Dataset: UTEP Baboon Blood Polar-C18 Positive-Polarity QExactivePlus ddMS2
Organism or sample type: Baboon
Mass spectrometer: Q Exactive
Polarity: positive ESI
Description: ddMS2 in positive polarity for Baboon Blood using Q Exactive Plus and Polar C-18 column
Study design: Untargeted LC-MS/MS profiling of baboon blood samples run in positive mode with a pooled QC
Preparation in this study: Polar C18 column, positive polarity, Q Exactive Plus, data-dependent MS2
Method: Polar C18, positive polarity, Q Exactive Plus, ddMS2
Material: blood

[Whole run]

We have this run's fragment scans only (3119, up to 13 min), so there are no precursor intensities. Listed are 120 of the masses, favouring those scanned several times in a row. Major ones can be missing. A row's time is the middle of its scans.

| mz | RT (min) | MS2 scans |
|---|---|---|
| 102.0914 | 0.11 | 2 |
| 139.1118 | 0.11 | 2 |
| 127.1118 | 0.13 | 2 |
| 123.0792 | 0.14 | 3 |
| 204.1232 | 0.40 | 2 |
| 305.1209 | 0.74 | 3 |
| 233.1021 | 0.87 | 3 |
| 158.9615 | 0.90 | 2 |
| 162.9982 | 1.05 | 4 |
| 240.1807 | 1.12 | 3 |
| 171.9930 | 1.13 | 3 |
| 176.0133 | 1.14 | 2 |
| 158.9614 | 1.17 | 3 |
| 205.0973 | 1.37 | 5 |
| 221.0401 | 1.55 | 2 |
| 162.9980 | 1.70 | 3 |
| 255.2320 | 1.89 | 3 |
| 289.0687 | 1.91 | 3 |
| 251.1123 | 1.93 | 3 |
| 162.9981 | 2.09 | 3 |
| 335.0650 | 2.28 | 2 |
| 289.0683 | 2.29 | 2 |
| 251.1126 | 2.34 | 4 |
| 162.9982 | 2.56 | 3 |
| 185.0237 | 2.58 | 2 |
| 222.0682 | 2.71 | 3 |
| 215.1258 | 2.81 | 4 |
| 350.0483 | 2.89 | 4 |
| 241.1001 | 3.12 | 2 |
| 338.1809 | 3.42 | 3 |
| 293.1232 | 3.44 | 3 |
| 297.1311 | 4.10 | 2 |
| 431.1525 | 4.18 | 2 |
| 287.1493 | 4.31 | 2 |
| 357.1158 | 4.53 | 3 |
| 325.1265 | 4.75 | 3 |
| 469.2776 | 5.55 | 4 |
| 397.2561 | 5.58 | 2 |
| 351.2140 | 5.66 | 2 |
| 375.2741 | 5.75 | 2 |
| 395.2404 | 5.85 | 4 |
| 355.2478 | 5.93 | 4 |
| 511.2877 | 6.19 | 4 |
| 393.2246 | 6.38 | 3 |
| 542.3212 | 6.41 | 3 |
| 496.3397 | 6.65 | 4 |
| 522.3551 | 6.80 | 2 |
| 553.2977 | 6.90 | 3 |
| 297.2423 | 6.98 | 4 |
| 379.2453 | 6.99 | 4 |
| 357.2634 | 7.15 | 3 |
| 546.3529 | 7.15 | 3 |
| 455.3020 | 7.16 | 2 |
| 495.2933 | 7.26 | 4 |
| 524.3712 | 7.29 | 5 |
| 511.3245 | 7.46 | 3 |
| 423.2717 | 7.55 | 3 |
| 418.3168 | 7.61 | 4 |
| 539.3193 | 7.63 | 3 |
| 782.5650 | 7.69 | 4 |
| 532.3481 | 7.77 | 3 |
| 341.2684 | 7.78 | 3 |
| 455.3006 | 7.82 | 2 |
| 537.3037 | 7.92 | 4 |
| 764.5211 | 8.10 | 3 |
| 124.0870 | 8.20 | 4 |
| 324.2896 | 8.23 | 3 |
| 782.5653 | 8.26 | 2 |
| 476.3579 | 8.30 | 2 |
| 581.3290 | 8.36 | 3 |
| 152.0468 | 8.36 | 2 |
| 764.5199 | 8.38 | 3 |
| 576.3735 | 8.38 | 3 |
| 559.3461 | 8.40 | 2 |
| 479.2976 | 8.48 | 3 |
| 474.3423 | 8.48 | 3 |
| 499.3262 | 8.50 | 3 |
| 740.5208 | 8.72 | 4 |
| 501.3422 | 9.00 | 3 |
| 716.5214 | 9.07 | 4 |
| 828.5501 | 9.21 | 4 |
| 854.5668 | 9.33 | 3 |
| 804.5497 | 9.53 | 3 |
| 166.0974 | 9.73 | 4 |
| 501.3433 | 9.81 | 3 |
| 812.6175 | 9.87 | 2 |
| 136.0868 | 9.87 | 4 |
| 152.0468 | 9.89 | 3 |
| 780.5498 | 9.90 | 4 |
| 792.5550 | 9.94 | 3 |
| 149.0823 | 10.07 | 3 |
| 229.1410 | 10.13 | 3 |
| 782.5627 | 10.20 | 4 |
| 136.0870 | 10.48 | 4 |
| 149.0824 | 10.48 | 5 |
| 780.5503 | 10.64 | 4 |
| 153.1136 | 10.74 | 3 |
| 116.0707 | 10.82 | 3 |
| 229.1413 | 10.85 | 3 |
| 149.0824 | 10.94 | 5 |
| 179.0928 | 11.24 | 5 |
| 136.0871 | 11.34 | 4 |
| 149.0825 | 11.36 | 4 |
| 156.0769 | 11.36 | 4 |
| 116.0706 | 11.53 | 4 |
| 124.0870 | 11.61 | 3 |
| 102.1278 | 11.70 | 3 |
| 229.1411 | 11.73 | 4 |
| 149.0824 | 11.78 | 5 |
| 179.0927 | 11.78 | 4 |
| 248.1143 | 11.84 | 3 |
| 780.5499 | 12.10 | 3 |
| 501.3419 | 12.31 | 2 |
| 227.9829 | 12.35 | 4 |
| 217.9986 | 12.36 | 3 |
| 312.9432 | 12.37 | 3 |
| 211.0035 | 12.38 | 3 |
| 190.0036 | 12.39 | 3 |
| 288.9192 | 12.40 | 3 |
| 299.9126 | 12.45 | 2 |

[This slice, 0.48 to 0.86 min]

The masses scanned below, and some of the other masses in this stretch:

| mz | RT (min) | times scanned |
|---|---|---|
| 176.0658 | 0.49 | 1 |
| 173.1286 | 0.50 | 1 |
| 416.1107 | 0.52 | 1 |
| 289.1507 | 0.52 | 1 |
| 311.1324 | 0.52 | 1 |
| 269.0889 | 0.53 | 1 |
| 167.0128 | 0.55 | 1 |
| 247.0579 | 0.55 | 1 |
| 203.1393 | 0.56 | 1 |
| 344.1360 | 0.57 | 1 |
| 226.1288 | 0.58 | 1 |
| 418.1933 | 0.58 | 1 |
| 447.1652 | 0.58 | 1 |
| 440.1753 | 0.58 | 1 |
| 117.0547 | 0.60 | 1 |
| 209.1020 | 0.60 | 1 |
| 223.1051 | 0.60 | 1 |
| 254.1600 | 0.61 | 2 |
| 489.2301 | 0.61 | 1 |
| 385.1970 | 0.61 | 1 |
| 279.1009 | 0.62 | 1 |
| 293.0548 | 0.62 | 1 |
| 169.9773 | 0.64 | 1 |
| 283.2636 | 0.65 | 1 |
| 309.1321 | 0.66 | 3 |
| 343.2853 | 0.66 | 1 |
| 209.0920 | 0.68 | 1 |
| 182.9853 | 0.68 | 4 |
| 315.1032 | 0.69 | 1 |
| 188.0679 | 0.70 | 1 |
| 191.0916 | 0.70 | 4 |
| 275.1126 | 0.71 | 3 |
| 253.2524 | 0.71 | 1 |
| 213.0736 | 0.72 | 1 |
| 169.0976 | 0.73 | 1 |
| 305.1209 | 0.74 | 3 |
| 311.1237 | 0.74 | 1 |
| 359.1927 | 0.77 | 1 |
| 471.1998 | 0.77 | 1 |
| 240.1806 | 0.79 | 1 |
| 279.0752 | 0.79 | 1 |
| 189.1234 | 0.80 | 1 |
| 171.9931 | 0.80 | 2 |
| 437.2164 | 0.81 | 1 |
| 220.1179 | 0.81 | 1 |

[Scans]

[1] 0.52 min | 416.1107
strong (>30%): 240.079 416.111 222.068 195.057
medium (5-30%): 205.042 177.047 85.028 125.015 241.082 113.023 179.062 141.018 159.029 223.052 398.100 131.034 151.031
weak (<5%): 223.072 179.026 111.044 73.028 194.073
Ion C18H23ClNO8+, likely [M+H]+ of C18H22ClNO8; structure open.
Ranked candidates for C18H22ClNO8 [M+H]+:
NC1(c2ccccc2Cl)CCCC(OC2OC(C(=O)O)C(O)C(O)C2O)C1=O (in silico) 0.19
something else 0.81
Annotated peaks:
73.028: C3H5O2+
85.028: C4H5O2+
111.044: C6H7O2+
113.023: C5H5O3+
125.015: C7H6Cl+
131.034: C5H7O4+
141.018: C6H5O4+
151.031: C9H8Cl+
159.029: C6H7O5+
177.047: C11H10Cl+
179.026: C10H8ClO+
179.062: C11H12Cl+
194.073: C11H13ClN+
195.057: C11H12ClO+
205.042: C12H10ClO+
222.068: C12H13ClNO+ (C6H10O7 lost)
223.052: C12H12ClO2+ (C6H11NO6 lost)
240.079: C12H15ClNO2+ (C6H8O6 lost)
398.100: C18H21ClNO7+ (H2O lost)
416.111: C18H23ClNO8+ precursor

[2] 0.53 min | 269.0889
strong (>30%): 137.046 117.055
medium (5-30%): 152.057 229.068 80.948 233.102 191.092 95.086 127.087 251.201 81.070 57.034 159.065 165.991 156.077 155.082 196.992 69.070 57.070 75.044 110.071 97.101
Tentatively Allopurinol riboside, OCC1OC(n2ncc3c(O)ncnc32)C(O)C1O (C10H12N4O5, [M+H]+). A better scan would help confirm this.
Ranked candidates for C10H12N4O5 [M+H]+:
Allopurinol riboside, OCC1OC(n2ncc3c(O)ncnc32)C(O)C1O 0.65
Inosine, O=c1nc[nH]c2c1ncn2C1OC(CO)C(O)C1O 0.11
something else 0.24
Annotated peaks:
57.034: C3H5O+
57.070: C4H9+
69.070: C5H9+
75.044: C3H7O2+ (C7H6N4O3 lost)
81.070: C6H9+ (C4H4N4O5 lost)
95.086: C7H11+ (C3H2N4O5 lost)
97.101: C7H13+ (C3N4O5 lost)
110.071: C5H8N3+ (C5H5NO5 lost)
117.055: C5H9O3+ (C5H4N4O2 lost)
127.087: C6H11N2O+ (C4H2N2O4 lost)
137.046: C5H5N4O+ (C5H8O4 lost)
155.082: C7H11N2O2+ (C3H2N2O3 lost)
156.077: C6H10N3O2+ (C4H3NO3 lost)
159.065: C7H11O4+ (C3H2N4O lost)

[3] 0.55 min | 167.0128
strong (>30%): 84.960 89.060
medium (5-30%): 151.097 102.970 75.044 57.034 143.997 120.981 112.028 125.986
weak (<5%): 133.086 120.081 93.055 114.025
Likely inorganic or metal-containing ion.

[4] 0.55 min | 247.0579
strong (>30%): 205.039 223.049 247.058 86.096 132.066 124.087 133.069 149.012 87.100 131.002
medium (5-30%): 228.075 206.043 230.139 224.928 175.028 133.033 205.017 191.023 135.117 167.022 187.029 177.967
Small ions: 132.066 C5H10NO3+, 124.087 C6H10N3+, 86.096 C5H12N+.

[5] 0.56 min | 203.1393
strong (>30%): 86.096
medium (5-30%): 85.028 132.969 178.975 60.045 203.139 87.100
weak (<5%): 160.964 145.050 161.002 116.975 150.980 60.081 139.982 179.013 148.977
Ion formula probably C9H19N2O3+. A better scan would help confirm this.
Annotated peaks:
60.045: C2H6NO+ (C7H13NO2 lost)
85.028: C4H5O2+ (C5H14N2O lost)
86.096: C5H12N+ (C4H7NO3 lost)
203.139: C9H19N2O3+ precursor

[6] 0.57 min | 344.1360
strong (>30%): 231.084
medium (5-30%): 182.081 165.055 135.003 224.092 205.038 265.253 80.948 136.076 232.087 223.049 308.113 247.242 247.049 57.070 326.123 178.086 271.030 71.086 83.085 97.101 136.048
Ion C15H22NO8+, likely [M+H]+ of C15H21NO8; structure open.

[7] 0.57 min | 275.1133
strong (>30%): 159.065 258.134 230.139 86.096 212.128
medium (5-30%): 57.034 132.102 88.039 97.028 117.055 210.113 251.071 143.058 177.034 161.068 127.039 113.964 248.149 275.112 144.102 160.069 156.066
Small ions: 159.065 C7H11O4+, 156.066 C7H10NO3+, 144.102 C7H14NO2+, 132.102 C6H14NO2+, 127.039 C6H7O3+, 117.055 C5H9O3+, 97.028 C5H5O2+, 88.039 C3H6NO2+, 86.096 C5H12N+, 57.034 C3H5O+.

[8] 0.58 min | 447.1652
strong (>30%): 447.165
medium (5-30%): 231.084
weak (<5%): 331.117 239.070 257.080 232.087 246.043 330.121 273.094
Not annotated.

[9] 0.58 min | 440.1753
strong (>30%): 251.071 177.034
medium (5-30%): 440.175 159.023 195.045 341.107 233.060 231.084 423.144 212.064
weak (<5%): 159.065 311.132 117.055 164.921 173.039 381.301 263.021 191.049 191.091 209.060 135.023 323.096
Ion C16H27N5NaO8+, likely [M+Na]+ of C16H27N5O8; structure open. A better scan would help confirm this.
Annotated peaks:
159.065: C7H11O4+
195.045: C13H7O2+
212.064: C6H11N3NaO4+
231.084: C8H16NaO6+
311.132: C11H20N4NaO5+ (C5H7NO3 lost)
341.107: C11H18N4NaO7+ (C5H9NO lost)
440.175: C16H27N5NaO8+ precursor

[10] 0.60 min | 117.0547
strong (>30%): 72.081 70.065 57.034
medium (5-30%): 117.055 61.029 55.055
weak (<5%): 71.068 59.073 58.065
Losses from the precursor: C2H4O2 to 57.034. Small ions: 61.029 C2H5O2+, 57.034 C3H5O+, 55.055 C4H7+.

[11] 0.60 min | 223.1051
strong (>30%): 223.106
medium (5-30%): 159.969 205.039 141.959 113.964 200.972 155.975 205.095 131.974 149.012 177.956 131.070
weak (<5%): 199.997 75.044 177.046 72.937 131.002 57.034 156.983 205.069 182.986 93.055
Losses from the precursor: H2O to 205.095. Small ions: 131.070 C6H11O3+, 93.055 C3H9O3+, 75.044 C3H7O2+, 57.034 C3H5O+.

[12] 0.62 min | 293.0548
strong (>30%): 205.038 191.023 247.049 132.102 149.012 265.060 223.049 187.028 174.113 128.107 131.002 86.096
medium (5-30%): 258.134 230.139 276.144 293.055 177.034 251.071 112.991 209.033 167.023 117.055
Losses from the precursor: CO to 265.060, CH2O2 to 247.049, C6H10O5 to 131.002, C6H12O6 to 112.991. Small ions: 128.107 C7H14NO+, 117.055 C5H9O3+, 86.096 C5H12N+. Tentative formulas, best first: C8H13N4O6S+ 0.22.

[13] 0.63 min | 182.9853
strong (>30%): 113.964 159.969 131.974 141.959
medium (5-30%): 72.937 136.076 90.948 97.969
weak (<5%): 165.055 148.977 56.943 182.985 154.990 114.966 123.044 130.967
Likely inorganic or metal-containing ion.

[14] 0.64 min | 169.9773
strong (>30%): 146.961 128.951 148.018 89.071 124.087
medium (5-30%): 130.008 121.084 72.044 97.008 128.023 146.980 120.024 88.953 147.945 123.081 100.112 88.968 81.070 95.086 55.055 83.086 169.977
Likely inorganic or metal-containing ion. A better scan would help confirm this.

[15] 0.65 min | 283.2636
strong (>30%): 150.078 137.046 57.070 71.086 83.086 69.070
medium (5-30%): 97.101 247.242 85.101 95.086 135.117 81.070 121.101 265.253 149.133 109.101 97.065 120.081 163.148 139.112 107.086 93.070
Losses from the precursor: H2O to 265.253, 2 H2O to 247.242. Small ions: 139.112 C9H15O+, 109.101 C8H13+, 97.101 C7H13+, 97.065 C6H9O+, 95.086 C7H11+, 85.101 C6H13+, 83.086 C6H11+, 81.070 C6H9+, 71.086 C5H11+, 69.070 C5H9+, 57.070 C4H9+.

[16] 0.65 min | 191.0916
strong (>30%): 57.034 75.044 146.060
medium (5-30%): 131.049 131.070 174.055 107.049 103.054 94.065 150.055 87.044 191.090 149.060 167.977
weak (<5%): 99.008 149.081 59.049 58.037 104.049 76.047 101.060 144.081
Ion C8H15O5+, likely [M+H]+ of C8H14O5; structure open.
Annotated peaks:
57.034: C3H5O+ (C5H10O4 lost)
75.044: C3H7O2+ (C5H8O3 lost)
87.044: C4H7O2+ (C4H8O3 lost)
99.008: C4H3O3+
107.049: C7H7O+
131.070: C6H11O3+ (C2H4O2 lost)
149.081: C6H13O4+ (C2H2O lost)
191.090: C8H15O5+ precursor

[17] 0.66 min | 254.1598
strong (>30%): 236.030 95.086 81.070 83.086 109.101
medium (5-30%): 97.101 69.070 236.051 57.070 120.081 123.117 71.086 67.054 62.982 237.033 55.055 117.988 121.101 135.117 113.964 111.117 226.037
Ion formula probably C10H24NO6+. The call may need more than this one scan.
Annotated peaks:
55.055: C4H7+
57.070: C4H9+ (C6H15NO6 lost)
67.054: C5H7+
69.070: C5H9+
71.086: C5H11+ (C5H13NO6 lost)
81.070: C6H9+
83.086: C6H11+
95.086: C7H11+
97.101: C7H13+
109.101: C8H13+
111.117: C8H15+
121.101: C9H13+
123.117: C9H15+

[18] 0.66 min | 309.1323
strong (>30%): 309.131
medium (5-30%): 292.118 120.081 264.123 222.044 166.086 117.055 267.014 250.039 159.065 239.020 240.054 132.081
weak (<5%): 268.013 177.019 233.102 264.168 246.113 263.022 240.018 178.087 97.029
Small ions: 159.065 C7H11O4+, 132.081 C9H10N+, 120.081 C8H10N+, 117.055 C5H9O3+, 97.029 C5H5O2+.

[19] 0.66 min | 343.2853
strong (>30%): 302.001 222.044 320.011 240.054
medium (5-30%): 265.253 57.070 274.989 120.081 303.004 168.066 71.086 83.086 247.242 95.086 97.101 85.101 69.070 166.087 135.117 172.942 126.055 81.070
Small ions: 135.117 C10H15+, 126.055 C6H8NO2+, 120.081 C8H10N+, 97.101 C7H13+, 95.086 C7H11+, 85.101 C6H13+, 83.086 C6H11+, 81.070 C6H9+, 71.086 C5H11+, 69.070 C5H9+, 57.070 C4H9+.

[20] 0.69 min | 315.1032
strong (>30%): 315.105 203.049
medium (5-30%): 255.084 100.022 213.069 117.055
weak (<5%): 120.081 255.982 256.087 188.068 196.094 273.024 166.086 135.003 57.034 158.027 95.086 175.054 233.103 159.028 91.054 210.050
Small ions: 120.081 C8H10N+.

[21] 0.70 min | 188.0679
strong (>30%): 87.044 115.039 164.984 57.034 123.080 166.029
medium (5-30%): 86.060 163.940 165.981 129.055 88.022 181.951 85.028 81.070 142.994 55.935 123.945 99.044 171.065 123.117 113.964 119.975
Small ions: 129.055 C6H9O3+, 123.080 C8H11O+, 115.039 C5H7O3+, 99.044 C5H7O2+, 87.044 C4H7O2+, 86.060 C4H8NO+, 85.028 C4H5O2+, 81.070 C6H9+, 57.034 C3H5O+.

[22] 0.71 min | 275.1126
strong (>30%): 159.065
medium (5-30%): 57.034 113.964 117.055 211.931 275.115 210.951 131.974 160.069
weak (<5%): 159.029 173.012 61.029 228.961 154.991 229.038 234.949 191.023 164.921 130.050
Tentative formulas, best first: C12H19O7+ 0.59. Top candidate: [M+H]+ of C12H18O7. Under C12H19O7+: fragment formulas: 159.065 C7H11O4+, 117.055 C5H9O3+, 57.034 C3H5O+.

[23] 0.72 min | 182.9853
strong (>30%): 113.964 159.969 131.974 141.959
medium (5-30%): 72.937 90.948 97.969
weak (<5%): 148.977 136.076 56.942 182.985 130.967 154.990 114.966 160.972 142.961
Likely inorganic or metal-containing ion.

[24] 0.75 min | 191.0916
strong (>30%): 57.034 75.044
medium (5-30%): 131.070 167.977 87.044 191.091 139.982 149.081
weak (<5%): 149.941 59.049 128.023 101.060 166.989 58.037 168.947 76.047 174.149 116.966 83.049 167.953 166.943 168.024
Ion C8H15O5+, likely [M+H]+ of C8H14O5; structure open.
Annotated peaks:
57.034: C3H5O+ (C5H10O4 lost)
59.049: C3H7O+ (C5H8O4 lost)
75.044: C3H7O2+ (C5H8O3 lost)
87.044: C4H7O2+ (C4H8O3 lost)
131.070: C6H11O3+ (C2H4O2 lost)
149.081: C6H13O4+ (C2H2O lost)
191.091: C8H15O5+ precursor

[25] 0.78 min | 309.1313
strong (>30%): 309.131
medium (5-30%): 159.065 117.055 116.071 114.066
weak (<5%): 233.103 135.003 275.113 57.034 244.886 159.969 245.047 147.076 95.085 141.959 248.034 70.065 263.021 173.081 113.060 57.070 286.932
Small ions: 173.081 C8H13O4+, 147.076 C5H11N2O3+, 117.055 C5H9O3+, 116.071 C5H10NO2+, 114.066 C4H8N3O+, 113.060 C6H9O2+, 95.085 C7H11+, 70.065 C4H8N+, 57.070 C4H9+, 57.034 C3H5O+.

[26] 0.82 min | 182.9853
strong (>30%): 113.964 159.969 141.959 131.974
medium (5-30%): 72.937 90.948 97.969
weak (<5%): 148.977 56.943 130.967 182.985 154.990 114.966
Likely inorganic or metal-containing ion.

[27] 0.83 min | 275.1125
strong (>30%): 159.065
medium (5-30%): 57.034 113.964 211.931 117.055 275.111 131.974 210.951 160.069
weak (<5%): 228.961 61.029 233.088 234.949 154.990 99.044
Small ions: 159.065 C7H11O4+, 117.055 C5H9O3+, 57.034 C3H5O+. Tentative formulas, best first: C12H19O7+ 0.43.

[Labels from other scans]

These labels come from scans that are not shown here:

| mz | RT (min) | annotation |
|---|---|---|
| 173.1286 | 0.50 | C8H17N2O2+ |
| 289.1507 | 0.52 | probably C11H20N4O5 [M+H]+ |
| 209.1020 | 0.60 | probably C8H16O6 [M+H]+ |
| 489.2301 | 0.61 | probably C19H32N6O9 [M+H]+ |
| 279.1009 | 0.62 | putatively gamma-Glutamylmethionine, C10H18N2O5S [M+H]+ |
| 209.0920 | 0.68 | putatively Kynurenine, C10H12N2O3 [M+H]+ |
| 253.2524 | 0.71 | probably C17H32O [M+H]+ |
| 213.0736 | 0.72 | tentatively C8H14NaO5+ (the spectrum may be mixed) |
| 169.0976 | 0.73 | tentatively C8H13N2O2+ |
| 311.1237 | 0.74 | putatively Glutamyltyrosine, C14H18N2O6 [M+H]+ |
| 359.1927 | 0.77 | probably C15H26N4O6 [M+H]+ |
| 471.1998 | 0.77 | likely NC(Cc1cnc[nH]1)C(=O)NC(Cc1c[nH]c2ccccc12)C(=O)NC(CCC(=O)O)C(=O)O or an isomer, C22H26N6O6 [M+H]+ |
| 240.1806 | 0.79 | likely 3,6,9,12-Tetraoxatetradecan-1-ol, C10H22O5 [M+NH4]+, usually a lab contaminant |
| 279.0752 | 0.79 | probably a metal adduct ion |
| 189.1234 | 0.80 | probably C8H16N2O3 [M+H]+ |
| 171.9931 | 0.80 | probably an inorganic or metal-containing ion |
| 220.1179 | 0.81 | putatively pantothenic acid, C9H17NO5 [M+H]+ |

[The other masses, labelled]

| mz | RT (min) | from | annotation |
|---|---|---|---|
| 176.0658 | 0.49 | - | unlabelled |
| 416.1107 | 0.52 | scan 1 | probably C18H22ClNO8 [M+H]+ |
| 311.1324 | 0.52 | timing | probably [M+Na]+ of the molecule that gives 289.1507 (C11H20N4O5) |
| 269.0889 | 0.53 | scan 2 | tentatively Allopurinol riboside, C10H12N4O5 [M+H]+ |
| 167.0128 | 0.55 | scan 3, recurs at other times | probably an inorganic or metal-containing ion (perhaps background, or a peak's tail) |
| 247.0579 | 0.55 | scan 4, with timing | probably [M+K]+ of the molecule that gives 209.1020 (C8H16O6) |
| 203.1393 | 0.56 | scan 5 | tentatively C9H19N2O3+ |
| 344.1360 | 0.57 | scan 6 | probably C15H21NO8 [M+H]+ |
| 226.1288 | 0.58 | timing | probably [M+NH4]+ of the molecule that gives 209.1020 (C8H16O6) |
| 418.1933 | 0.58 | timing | probably [M+H]+ of the molecule that gives 440.1753 (C16H27N5O8) |
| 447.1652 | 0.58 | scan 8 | unlabelled |
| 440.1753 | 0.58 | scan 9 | probably C16H27N5O8 [M+Na]+ |
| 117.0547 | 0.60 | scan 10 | unlabelled |
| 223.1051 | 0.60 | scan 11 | unlabelled |
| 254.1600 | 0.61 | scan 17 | tentatively C10H24NO6+ |
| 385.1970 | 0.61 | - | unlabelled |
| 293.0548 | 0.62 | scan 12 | unlabelled |
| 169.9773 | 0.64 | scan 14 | probably an inorganic or metal-containing ion |
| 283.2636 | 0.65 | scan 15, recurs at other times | unlabelled (perhaps background, or a peak's tail) |
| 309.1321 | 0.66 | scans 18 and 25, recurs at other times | unlabelled (perhaps background, or a peak's tail) |
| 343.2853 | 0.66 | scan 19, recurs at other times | unlabelled (perhaps background, or a peak's tail) |
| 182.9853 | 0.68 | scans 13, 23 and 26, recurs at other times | probably an inorganic or metal-containing ion (perhaps background, or a peak's tail) |
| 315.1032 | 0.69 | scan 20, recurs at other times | unlabelled (perhaps background, or a peak's tail) |
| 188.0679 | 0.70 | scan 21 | unlabelled |
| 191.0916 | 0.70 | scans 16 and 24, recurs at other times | probably C8H14O5 [M+H]+ (perhaps background, or a peak's tail) |
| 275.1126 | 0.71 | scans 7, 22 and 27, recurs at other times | unlabelled (perhaps background, or a peak's tail) |
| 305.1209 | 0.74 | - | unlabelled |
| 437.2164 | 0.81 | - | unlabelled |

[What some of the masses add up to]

- At 0.52 min, 2 masses probably come from one molecule, C11H20N4O5: 289.1507 [M+H]+ and 311.1324 [M+Na]+.
- At 0.58 min, 2 masses probably come from one molecule, C16H27N5O8: 440.1753 [M+Na]+ and 418.1933 [M+H]+.
- At 0.60 min, 3 masses probably come from one molecule, C8H16O6: 209.1020 [M+H]+, 226.1288 [M+NH4]+ and 247.0579 [M+K]+.